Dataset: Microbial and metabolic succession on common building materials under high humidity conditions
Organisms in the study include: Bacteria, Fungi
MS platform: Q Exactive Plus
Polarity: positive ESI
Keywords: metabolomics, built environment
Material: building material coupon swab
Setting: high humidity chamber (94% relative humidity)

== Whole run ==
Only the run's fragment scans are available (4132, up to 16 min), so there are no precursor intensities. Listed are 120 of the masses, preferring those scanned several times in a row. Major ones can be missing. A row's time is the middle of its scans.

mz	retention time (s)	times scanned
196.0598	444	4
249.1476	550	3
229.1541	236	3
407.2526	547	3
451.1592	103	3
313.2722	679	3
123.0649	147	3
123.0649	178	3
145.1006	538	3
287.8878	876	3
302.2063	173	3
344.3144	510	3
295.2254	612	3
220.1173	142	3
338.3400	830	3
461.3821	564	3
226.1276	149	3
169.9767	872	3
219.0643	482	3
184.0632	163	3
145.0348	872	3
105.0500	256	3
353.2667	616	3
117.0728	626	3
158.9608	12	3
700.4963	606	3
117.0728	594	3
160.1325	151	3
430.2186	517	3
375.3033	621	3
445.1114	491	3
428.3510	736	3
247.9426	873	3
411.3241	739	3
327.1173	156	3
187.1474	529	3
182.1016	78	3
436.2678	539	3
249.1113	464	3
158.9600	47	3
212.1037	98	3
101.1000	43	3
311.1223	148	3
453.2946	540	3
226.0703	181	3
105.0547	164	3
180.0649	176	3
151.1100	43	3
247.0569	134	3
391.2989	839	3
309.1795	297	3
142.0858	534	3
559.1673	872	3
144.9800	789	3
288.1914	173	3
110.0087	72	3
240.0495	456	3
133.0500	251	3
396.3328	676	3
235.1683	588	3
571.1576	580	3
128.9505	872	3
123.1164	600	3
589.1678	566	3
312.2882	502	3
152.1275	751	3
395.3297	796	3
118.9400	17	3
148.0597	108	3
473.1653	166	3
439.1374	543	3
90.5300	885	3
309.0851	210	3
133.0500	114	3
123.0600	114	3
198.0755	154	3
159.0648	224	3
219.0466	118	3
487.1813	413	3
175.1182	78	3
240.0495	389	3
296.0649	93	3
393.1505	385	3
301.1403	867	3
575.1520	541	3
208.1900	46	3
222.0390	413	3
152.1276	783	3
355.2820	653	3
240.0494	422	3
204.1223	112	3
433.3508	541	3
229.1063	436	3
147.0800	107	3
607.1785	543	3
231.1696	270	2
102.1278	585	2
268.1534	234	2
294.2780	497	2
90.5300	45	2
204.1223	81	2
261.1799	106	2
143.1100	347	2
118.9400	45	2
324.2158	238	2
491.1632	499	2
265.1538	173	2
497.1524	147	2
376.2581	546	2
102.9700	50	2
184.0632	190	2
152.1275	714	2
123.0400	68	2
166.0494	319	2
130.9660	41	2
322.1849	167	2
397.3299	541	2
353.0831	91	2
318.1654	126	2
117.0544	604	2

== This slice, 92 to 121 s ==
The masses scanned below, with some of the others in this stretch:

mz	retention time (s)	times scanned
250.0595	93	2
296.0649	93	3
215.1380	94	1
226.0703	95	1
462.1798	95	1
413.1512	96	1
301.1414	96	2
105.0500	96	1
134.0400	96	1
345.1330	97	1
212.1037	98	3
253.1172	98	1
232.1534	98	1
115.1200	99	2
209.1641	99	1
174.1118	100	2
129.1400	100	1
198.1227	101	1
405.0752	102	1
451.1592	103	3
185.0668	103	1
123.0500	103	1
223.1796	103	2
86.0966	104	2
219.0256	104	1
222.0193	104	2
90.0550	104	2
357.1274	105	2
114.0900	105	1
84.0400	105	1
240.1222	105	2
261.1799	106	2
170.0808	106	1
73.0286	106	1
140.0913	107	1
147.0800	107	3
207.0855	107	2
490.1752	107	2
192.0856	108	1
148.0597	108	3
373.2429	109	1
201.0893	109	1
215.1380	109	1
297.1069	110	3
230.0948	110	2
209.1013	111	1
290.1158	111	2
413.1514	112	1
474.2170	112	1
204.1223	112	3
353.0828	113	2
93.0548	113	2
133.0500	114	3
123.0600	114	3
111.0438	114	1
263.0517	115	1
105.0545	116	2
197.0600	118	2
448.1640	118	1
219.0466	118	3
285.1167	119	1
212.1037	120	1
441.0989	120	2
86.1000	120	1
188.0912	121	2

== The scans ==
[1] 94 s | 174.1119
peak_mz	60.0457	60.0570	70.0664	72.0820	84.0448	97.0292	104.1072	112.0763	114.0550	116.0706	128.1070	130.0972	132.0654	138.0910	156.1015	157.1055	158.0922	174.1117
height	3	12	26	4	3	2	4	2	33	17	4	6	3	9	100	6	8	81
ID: Ion C8H16NO3+, likely [M+H]+ of C8H15NO3; structure open. Confidence 0.97.
Ranked candidates for C8H15NO3 [M+H]+:
- swainsonine, OC1CN2CCCC(O)C2C1O: 0.10
- 1-(hydroxymethyl)-2,3,5,6,7,8-hexahydropyrrolizine-1,2-diol, OCC1(O)C(O)CN2CCCC21: 0.06
- 1,2,3,5,6,7,8,8a-octahydroindolizine-6,7,8-triol, OC1CN2CCCC2C(O)C1O: 0.05
- none of these: 0.79
Fragment ions:
- 114.0550 C5H8NO2+ (C3H8O lost)
- 116.0706 C5H10NO2+ (C3H6O lost)
- 128.1070 C7H14NO+ (CH2O2 lost)
- 138.0910 C8H12NO+ (2 H2O lost)
- 156.1015 C8H14NO2+ (H2O lost)
- 174.1117 C8H16NO3+ precursor

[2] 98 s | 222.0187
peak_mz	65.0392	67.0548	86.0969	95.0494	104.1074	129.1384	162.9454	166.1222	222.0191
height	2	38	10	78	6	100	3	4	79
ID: Best ion formula, uncertain: C5H13KNO4S+. This spectrum alone may not be enough to confirm it. Much of the strong signal is not assigned to this ion.

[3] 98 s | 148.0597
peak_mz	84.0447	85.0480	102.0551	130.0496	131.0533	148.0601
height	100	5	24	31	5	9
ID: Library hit: glutamic acid; C5H9NO4; [M+H]+; NC(CCC(=O)O)C(=O)O. Compound class: Organic acids and derivatives > Carboxylic acids and derivatives.
Fragment ions:
- 84.0447 C4H6NO+ (CH2O2 + H2O lost)
- 102.0551 C4H8NO2+ (CH2O2 lost)
- 130.0496 C5H8NO3+ (H2O lost)
- 148.0601 C5H10NO4+ precursor

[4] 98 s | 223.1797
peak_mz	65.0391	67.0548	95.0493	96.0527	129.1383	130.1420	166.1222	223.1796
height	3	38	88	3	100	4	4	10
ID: Composition C13H23N2O+; not identified further. Confidence 0.99.
Fragment ions:
- 67.0548 C5H7+
- 95.0493 C6H7O+
- 129.1383 C7H17N2+ (C6H6O lost)
- 223.1796 C13H23N2O+ precursor

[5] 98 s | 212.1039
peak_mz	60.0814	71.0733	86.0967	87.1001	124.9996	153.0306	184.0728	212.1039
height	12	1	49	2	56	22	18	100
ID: Likely 2-[ethoxy(hydroxy)phosphoryl]oxyethyl-trimethylazanium, CCOP(=O)(O)OCC[N+](C)(C)C (C7H19NO4P, [M]+). Confidence 0.79.
Ranked candidates for C7H19NO4P [M]+:
- 2-[ethoxy(hydroxy)phosphoryl]oxyethyl-trimethylazanium, CCOP(=O)(O)OCC[N+](C)(C)C: 0.79
- none of these: 0.21
Fragment ions:
- 60.0814 C3H10N+ protonated trimethylamine
- 86.0967 C5H12N+
- 124.9996 C2H6O4P+ (C5H13N lost)
- 153.0306 C4H10O4P+ (piece *CCOP(=O)(O)OCC)
- 184.0728 C5H15NO4P+ phosphocholine head group
- 212.1039 C7H19NO4P+ precursor

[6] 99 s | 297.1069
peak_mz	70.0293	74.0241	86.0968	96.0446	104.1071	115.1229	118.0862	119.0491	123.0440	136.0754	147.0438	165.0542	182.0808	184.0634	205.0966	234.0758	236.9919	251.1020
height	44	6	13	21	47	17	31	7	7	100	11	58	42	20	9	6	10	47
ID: [M+H]+ of C13H16N2O6; a weak lead is NC(CC(=O)NC(Cc1ccc(O)cc1)C(=O)O)C(=O)O or something close to it. Confidence 0.51.
Ranked candidates for C13H16N2O6 [M+H]+:
- NC(CC(=O)NC(Cc1ccc(O)cc1)C(=O)O)C(=O)O: 0.18
- Aspartyltyrosine, NC(CC(=O)O)C(=O)NC(Cc1ccc(O)cc1)C(=O)O: 0.13
- none of these: 0.69
Fragment ions:
- 70.0293 C3H4NO+
- 74.0241 C2H4NO2+
- 86.0968 C5H12N+
- 96.0446 C5H6NO+
- 118.0862 C5H12NO2+
- 119.0491 C8H7O+
- 123.0440 C7H7O2+
- 136.0754 C8H10NO+
- 147.0438 C9H7O2+
- 165.0542 C9H9O3+
- 182.0808 C9H12NO3+
- 184.0634 C11H8N2O+•
- 205.0966 C11H13N2O2+ (C2H4O4 lost)
- 234.0758 C12H12NO4+ (CH5NO2 lost)
- 251.1020 C12H15N2O4+ (CH2O2 lost)

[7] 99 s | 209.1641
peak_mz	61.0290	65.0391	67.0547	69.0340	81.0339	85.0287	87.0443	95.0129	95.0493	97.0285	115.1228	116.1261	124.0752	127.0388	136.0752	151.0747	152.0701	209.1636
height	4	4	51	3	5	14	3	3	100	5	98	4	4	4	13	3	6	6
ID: Ion C12H21N2O+, likely [M+H]+ of C12H20N2O; structure open. Confidence 0.95.
Ranked candidates for C12H20N2O [M+H]+:
- 1-(2,6-dimethylpiperazin-1-yl)hexa-2,4-dien-1-one, CC=CC=CC(=O)N1C(C)CNCC1C: 0.14
- 1-[(2R,5S)-2,5-dimethylpiperazin-1-yl]hexa-2,4-dien-1-one, CC=CC=CC(=O)N1CC(C)NCC1C: 0.11
- 1-(3,5-dimethylpiperazin-1-yl)hexa-2,4-dien-1-one, CC=CC=CC(=O)N1CC(C)NC(C)C1: 0.04
- none of these: 0.71
Fragment ions:
- 67.0547 C5H7+
- 81.0339 C5H5O+
- 95.0493 C6H7O+
- 115.1228 C6H15N2+ (C6H6O lost)
- 136.0752 C8H10NO+ (C4H11N lost)
- 209.1636 C12H21N2O+ precursor

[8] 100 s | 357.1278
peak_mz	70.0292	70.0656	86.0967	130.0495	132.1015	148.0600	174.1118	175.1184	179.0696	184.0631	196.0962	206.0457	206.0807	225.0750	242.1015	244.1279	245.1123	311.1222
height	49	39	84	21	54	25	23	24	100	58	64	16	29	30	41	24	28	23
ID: Best ion formula, uncertain: C15H21N2O8+. Confidence 0.77.
Fragment ions:
- 70.0292 C3H4NO+
- 70.0656 C4H8N+
- 86.0967 C5H12N+
- 130.0495 C5H8NO3+
- 132.1015 C6H14NO2+
- 148.0600 C5H10NO4+
- 174.1118 C8H16NO3+
- 179.0696 C10H11O3+
- 184.0631 C11H8N2O+•
- 196.0962 C10H14NO3+
- 206.0807 C11H12NO3+
- 225.0750 C11H13O5+
- 242.1015 C11H16NO5+
- 245.1123 C10H17N2O5+
- 311.1222 C14H19N2O6+ (CH2O2 lost)

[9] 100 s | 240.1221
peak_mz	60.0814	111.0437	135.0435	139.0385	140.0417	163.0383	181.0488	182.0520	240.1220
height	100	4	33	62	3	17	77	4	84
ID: Composition C12H18NO4+; not identified further. Confidence 1.00. Likely class: Carboxylic acids and derivatives.
Fragment ions:
- 60.0814 C3H10N+
- 135.0435 C8H7O2+
- 139.0385 C7H7O3+
- 163.0383 C9H7O3+
- 181.0488 C9H9O4+ (C3H9N lost)
- 240.1220 C12H18NO4+ precursor

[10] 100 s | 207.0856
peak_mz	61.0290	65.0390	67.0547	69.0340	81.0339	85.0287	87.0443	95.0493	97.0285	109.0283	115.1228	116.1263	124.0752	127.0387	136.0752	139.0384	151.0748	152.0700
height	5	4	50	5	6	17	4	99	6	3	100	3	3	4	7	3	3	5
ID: Best ion formula, uncertain: C8H15O6+. Confidence 0.83.
Ranked candidates for C8H14O6 [M+H]+:
- OCC1OCOC2C(CO)OCOC12: 0.19
- OCC1OCOC1C1OCOC1CO: 0.10
- 4,6-O-Ethylidene-alpha-D-glucose, CC1OCC2OC(O)C(O)C(O)C2O1: 0.06
- none of these: 0.65
Fragment ions:
- 61.0290 C2H5O2+
- 67.0547 C5H7+
- 69.0340 C4H5O+
- 81.0339 C5H5O+
- 85.0287 C4H5O2+
- 95.0493 C6H7O+
- 97.0285 C5H5O2+

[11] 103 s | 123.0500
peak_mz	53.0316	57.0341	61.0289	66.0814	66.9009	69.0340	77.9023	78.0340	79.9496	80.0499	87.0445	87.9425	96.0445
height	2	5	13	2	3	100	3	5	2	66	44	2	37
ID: No confident match or formula.

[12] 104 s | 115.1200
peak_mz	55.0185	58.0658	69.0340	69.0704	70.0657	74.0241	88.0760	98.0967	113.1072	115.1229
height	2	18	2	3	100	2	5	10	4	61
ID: Ion C6H15N2+, likely [M+H]+ of C6H14N2; structure open. Confidence 0.78.
Fragment ions:
- 58.0658 C3H8N+ (C3H7N lost)
- 70.0657 C4H8N+ (C2H7N lost)
- 98.0967 C6H12N+ (NH3 lost)
- 115.1229 C6H15N2+ precursor

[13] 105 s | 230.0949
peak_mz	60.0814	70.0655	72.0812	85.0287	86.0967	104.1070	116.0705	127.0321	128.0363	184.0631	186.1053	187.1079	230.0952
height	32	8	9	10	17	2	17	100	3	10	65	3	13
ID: Composition C9H16N3O2S+; not identified further. Confidence 1.00. Likely class: Carboxylic acids and derivatives.
Fragment ions:
- 60.0814 C3H10N+
- 70.0655 C4H8N+
- 72.0812 C4H10N+
- 85.0287 C4H5O2+
- 86.0967 C5H12N+
- 116.0705 C5H10NO2+
- 127.0321 C5H7N2S+
- 186.1053 C8H16N3S+ (CO2 lost)
- 230.0952 C9H16N3O2S+ precursor

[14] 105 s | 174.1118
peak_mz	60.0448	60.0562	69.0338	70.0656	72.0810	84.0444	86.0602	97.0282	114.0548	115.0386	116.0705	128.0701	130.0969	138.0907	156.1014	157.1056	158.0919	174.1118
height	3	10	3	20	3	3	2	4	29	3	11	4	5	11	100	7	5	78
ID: Ion C8H16NO3+, likely [M+H]+ of C8H15NO3; structure open. Confidence 0.85.
Ranked candidates for C8H15NO3 [M+H]+:
- swainsonine, OC1CN2CCCC(O)C2C1O: 0.27
- none of these: 0.73
Fragment ions:
- 70.0656 C4H8N+
- 114.0548 C5H8NO2+ (C3H8O lost)
- 116.0705 C5H10NO2+ (C3H6O lost)
- 138.0907 C8H12NO+ (2 H2O lost)
- 156.1014 C8H14NO2+ (H2O lost)
- 174.1118 C8H16NO3+ precursor

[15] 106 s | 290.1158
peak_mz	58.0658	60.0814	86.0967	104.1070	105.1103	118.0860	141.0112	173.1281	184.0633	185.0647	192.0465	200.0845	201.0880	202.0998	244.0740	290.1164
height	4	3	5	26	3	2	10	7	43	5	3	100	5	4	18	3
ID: Mass differences fit C2H6O to 244.0740. Ranked ion formulas (unconfirmed): C11H20N3O4S+, score 0.63. The first would be C11H19N3O4S as [M+H]+. Under C11H20N3O4S+: fragment formulas: 244.0740 C9H14N3O3S+, 202.0998 C8H16N3OS+, 200.0845 C8H14N3OS+, 184.0633 C5H14NO4S+, 173.1281 C8H17N2O2+, 141.0112 C5H5N2OS+, 104.1070 C5H14NO+, 86.0967 C5H12N+, 58.0658 C3H8N+.

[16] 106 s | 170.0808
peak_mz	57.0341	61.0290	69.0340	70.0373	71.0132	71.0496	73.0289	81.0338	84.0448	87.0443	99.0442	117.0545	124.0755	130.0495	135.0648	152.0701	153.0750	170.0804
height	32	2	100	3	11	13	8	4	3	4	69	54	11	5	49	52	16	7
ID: Ion C8H12NO3+, likely [M+H]+ of C8H11NO3; structure open. Confidence 0.75.
Fragment ions:
- 57.0341 C3H5O+
- 69.0340 C4H5O+
- 71.0132 C3H3O2+ (C5H9NO lost)
- 71.0496 C4H7O+ (C4H5NO2 lost)
- 73.0289 C3H5O2+ (C5H7NO lost)
- 81.0338 C5H5O+ (C3H7NO2 lost)
- 87.0443 C4H7O2+ (C4H5NO lost)
- 99.0442 C5H7O2+ (C3H5NO lost)
- 117.0545 C5H9O3+ (C3H3N lost)
- 124.0755 C7H10NO+ (CH2O2 lost)
- 130.0495 C5H8NO3+ (C3H4 lost)
- 152.0701 C8H10NO2+ (H2O lost)
- 170.0804 C8H12NO3+ precursor

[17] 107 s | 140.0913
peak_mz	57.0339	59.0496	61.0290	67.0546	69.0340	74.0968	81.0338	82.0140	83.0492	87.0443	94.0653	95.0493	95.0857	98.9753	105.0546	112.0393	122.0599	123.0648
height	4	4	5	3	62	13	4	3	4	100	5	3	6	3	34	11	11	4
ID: Composition C4H14NO4+; not identified further. Confidence 1.00.
Fragment ions:
- 57.0339 C3H5O+
- 59.0496 C3H7O+
- 61.0290 C2H5O2+
- 69.0340 C4H5O+
- 87.0443 C4H7O2+ (2 H2O + NH3 lost)
- 105.0546 C4H9O3+ (H2O + NH3 lost)

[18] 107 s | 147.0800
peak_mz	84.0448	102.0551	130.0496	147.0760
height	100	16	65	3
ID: No confident match or formula.

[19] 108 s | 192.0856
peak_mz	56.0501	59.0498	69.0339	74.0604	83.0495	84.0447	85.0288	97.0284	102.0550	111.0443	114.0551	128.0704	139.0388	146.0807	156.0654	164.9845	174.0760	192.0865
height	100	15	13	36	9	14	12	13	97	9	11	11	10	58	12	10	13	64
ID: Ion C7H14NO5+, likely [M+H]+ of C7H13NO5; structure open. Confidence 0.97. Likely class: Carboxylic acids and derivatives.
Ranked candidates for C7H13NO5 [M+H]+:
- 2-amino-4-(2-hydroxypropanoyloxy)butanoic acid, CC(O)C(=O)OCCC(N)C(=O)O: 0.08
- NC(CCOCCC(=O)O)C(=O)O (in silico): 0.06
- none of these: 0.86
Fragment ions:
- 56.0501 C3H6N+
- 59.0498 C3H7O+
- 69.0339 C4H5O+
- 74.0604 C3H8NO+
- 83.0495 C5H7O+
- 84.0447 C4H6NO+
- 85.0288 C4H5O2+
- 97.0284 C5H5O2+
- 102.0550 C4H8NO2+ (C3H6O3 lost)
- 111.0443 C6H7O2+
- 114.0551 C5H8NO2+ (C2H6O3 lost)
- 128.0704 C6H10NO2+ (CH2O2 + H2O lost)
- 139.0388 C7H7O3+ (2 H2O + NH3 lost)
- 146.0807 C6H12NO3+ (CH2O2 lost)
- 156.0654 C7H10NO3+ (2 H2O lost)
- 174.0760 C7H12NO4+ (H2O lost)
- 192.0865 C7H14NO5+ precursor

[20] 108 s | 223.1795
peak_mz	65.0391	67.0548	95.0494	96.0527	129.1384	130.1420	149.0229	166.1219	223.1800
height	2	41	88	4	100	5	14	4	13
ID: Composition C13H23N2O+; not identified further. Confidence 0.99.
Fragment ions:
- 67.0548 C5H7+
- 95.0494 C6H7O+
- 129.1384 C7H17N2+ (C6H6O lost)
- 223.1800 C13H23N2O+ precursor

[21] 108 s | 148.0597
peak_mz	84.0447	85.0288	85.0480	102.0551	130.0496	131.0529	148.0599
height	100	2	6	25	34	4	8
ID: Neutral formula C5H9NO4 ([M+H]+); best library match glutamic acid, SMILES NC(CCC(=O)O)C(=O)O. Compound class: Carboxylic acids and derivatives.
Fragment ions:
- 84.0447 C4H6NO+ (CH2O2 + H2O lost)
- 85.0288 C4H5O2+ (CH5NO2 lost)
- 102.0551 C4H8NO2+ (CH2O2 lost)
- 130.0496 C5H8NO3+ (H2O lost)
- 148.0599 C5H10NO4+ precursor

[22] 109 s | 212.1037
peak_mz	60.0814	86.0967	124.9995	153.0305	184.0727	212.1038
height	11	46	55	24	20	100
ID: Likely 2-[ethoxy(hydroxy)phosphoryl]oxyethyl-trimethylazanium, CCOP(=O)(O)OCC[N+](C)(C)C (C7H19NO4P, [M]+). Confidence 0.79.
Ranked candidates for C7H19NO4P [M]+:
- 2-[ethoxy(hydroxy)phosphoryl]oxyethyl-trimethylazanium, CCOP(=O)(O)OCC[N+](C)(C)C: 0.79
- none of these: 0.21
Fragment ions:
- 60.0814 C3H10N+ protonated trimethylamine
- 86.0967 C5H12N+
- 124.9995 C2H6O4P+ (C5H13N lost)
- 153.0305 C4H10O4P+ (piece *CCOP(=O)(O)OCC)
- 184.0727 C5H15NO4P+ phosphocholine head group
- 212.1038 C7H19NO4P+ precursor

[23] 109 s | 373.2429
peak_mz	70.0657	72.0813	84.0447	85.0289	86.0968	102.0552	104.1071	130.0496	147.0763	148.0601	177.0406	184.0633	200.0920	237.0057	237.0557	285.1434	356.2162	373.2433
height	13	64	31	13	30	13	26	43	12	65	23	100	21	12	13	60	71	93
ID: Ion C17H33N4O5+, likely [M+H]+ of C17H32N4O5; structure open. Confidence 0.93. Likely class: Carboxylic acids and derivatives.
Ranked candidates for C17H32N4O5 [M+H]+:
- Kojistatin A, CCC(C)C(NC(=O)C1OC1C(=O)O)C(=O)NCCCCNCCCN: 0.23
- CC(C)CC(NC(=O)C1OC1C(=O)O)C(=O)N(CCCN)CCCCN: 0.06
- CC(C)CC(NC(=O)C1OC1C(=O)O)C(=O)NCCCCNCCCN (in silico): 0.03
- none of these: 0.68
Fragment ions:
- 70.0657 C4H8N+
- 72.0813 C4H10N+
- 84.0447 C4H6NO+
- 85.0289 C4H5O2+
- 86.0968 C5H12N+
- 102.0552 C4H8NO2+
- 104.1071 C5H14NO+
- 130.0496 C5H8NO3+
- 147.0763 C5H11N2O3+
- 148.0601 C5H10NO4+
- 177.0406 C7H5N4O2+
- 184.0633 C11H8N2O+•
- 200.0920 C9H14NO4+
- 285.1434 C13H21N2O5+ (C4H12N2 lost)
- 356.2162 C17H30N3O5+ (NH3 lost)
- 373.2433 C17H33N4O5+ precursor

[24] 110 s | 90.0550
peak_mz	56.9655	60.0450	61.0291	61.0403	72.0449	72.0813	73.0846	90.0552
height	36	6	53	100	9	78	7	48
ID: Composition C3H8NO2+; not identified further. A better scan would help confirm this. Much of the strong signal is not assigned to this ion.

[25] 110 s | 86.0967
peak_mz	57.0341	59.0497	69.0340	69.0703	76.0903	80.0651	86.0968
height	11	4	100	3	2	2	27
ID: Not annotated.

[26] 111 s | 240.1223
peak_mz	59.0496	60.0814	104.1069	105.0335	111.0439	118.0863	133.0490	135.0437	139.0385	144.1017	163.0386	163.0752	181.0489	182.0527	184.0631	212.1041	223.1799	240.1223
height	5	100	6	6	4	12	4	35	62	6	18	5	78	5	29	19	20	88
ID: Composition C12H18NO4+; not identified further. Confidence 1.00. Likely class: Carboxylic acids and derivatives.
Ranked candidates for C12H17NO4 [M]+:
- 3-(3,4-dihydroxyphenyl)-2-(trimethylazaniumyl)propanoate, C[N+](C)(C)C(Cc1ccc(O)c(O)c1)C(=O)[O-]: 0.40
- none of these: 0.60
Fragment ions:
- 59.0496 C3H7O+
- 60.0814 C3H10N+
- 104.1069 C5H14NO+
- 105.0335 C7H5O+
- 111.0439 C6H7O2+
- 118.0863 C5H12NO2+
- 133.0490 C5H9O4+
- 135.0437 C8H7O2+
- 139.0385 C7H7O3+
- 144.1017 C7H14NO2+ (C5H4O2 lost)
- 163.0386 C9H7O3+
- 163.0752 C10H11O2+ (C2H7NO2 lost)
- 181.0489 C9H9O4+ (C3H9N lost)
- 212.1041 C11H16O4+•
- 240.1223 C12H18NO4+ precursor

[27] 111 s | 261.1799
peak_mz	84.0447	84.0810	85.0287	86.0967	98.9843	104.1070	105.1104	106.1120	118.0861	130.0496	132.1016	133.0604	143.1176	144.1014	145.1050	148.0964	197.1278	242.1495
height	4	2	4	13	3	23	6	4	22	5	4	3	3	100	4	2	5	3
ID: Best ion formula, uncertain: C12H25N2O4+. Confidence 0.51.
Fragment ions:
- 84.0447 C4H6NO+
- 85.0287 C4H5O2+
- 86.0967 C5H12N+
- 104.1070 C5H14NO+
- 118.0861 C5H12NO2+
- 130.0496 C5H8NO3+
- 144.1014 C7H14NO2+
- 197.1278 C10H17N2O2+

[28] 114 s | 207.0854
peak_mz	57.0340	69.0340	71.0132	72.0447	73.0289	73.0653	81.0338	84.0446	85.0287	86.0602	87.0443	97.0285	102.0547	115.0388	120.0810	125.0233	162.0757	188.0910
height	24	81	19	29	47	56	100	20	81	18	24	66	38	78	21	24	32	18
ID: Fragments with one fitting formula: 115.0388 C5H7O3+, 102.0547 C4H8NO2+, 87.0443 C4H7O2+, 86.0602 C4H8NO+, 85.0287 C4H5O2+, 84.0446 C4H6NO+, 81.0338 C5H5O+, 73.0653 C4H9O+, 73.0289 C3H5O2+, 72.0447 C3H6NO+, 71.0132 C3H3O2+, 69.0340 C4H5O+, 57.0340 C3H5O+. Often a marker: 84.0446 (glutamate or glutamine fragment); isomers are possible.

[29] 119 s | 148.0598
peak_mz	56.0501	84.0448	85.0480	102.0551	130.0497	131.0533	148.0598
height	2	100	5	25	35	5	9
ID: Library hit: glutamic acid; C5H9NO4; [M+H]+; NC(CCC(=O)O)C(=O)O. Class: Organic acids and derivatives / Carboxylic acids and derivatives.
Fragment ions:
- 56.0501 C3H6N+ (C2H4O4 lost)
- 84.0448 C4H6NO+ (CH2O2 + H2O lost)
- 102.0551 C4H8NO2+ (CH2O2 lost)
- 130.0497 C5H8NO3+ (H2O lost)
- 148.0598 C5H10NO4+ precursor

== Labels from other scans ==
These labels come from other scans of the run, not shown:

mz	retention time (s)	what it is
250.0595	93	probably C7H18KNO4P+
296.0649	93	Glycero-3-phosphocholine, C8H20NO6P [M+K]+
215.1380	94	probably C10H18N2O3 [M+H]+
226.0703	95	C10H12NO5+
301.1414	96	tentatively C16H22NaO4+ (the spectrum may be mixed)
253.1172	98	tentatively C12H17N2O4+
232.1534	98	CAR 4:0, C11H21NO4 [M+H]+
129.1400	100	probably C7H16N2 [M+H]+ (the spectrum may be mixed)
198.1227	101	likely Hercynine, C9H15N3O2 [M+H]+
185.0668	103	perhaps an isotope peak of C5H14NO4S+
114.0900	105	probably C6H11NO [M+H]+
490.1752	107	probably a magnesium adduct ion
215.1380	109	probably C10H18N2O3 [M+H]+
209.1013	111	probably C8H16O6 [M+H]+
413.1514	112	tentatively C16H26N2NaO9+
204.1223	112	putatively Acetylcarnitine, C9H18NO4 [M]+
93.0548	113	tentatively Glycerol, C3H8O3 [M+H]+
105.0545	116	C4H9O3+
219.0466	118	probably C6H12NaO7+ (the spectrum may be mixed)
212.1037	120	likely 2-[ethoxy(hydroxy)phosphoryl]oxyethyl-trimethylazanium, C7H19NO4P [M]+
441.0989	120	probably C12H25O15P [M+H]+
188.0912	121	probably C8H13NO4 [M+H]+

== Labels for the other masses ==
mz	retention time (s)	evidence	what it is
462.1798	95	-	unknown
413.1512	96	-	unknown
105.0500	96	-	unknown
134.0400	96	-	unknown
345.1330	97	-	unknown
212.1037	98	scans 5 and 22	likely 2-[ethoxy(hydroxy)phosphoryl]oxyethyl-trimethylazanium, C7H19NO4P [M]+
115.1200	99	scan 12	probably C6H14N2 [M+H]+
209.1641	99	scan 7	probably C12H20N2O [M+H]+
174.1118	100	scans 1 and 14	probably C8H15NO3 [M+H]+
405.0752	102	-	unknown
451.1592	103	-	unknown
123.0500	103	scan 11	unknown
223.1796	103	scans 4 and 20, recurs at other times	C13H23N2O+ (perhaps background, or a peak's tail)
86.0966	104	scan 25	unknown
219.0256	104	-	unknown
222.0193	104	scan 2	tentatively C5H13KNO4S+ (the spectrum may be mixed)
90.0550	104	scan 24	probably C3H8NO2+ (the spectrum may be mixed)
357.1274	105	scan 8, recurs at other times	tentatively C15H21N2O8+ (perhaps background, or a peak's tail)
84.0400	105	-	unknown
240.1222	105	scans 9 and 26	C12H18NO4+
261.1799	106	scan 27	tentatively C12H25N2O4+
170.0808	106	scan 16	probably C8H11NO3 [M+H]+
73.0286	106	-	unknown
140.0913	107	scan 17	C4H14NO4+
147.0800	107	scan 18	unknown
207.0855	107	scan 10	tentatively C8H15O6+
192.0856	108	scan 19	probably C7H13NO5 [M+H]+
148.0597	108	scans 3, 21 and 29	putatively glutamic acid, C5H9NO4 [M+H]+
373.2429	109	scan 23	probably C17H32N4O5 [M+H]+
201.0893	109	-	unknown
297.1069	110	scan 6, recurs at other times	tentatively NC(CC(=O)NC(Cc1ccc(O)cc1)C(=O)O)C(=O)O or an isomer, C13H16N2O6 [M+H]+ (perhaps background, or a peak's tail)
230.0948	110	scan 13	C9H16N3O2S+
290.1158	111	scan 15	unknown
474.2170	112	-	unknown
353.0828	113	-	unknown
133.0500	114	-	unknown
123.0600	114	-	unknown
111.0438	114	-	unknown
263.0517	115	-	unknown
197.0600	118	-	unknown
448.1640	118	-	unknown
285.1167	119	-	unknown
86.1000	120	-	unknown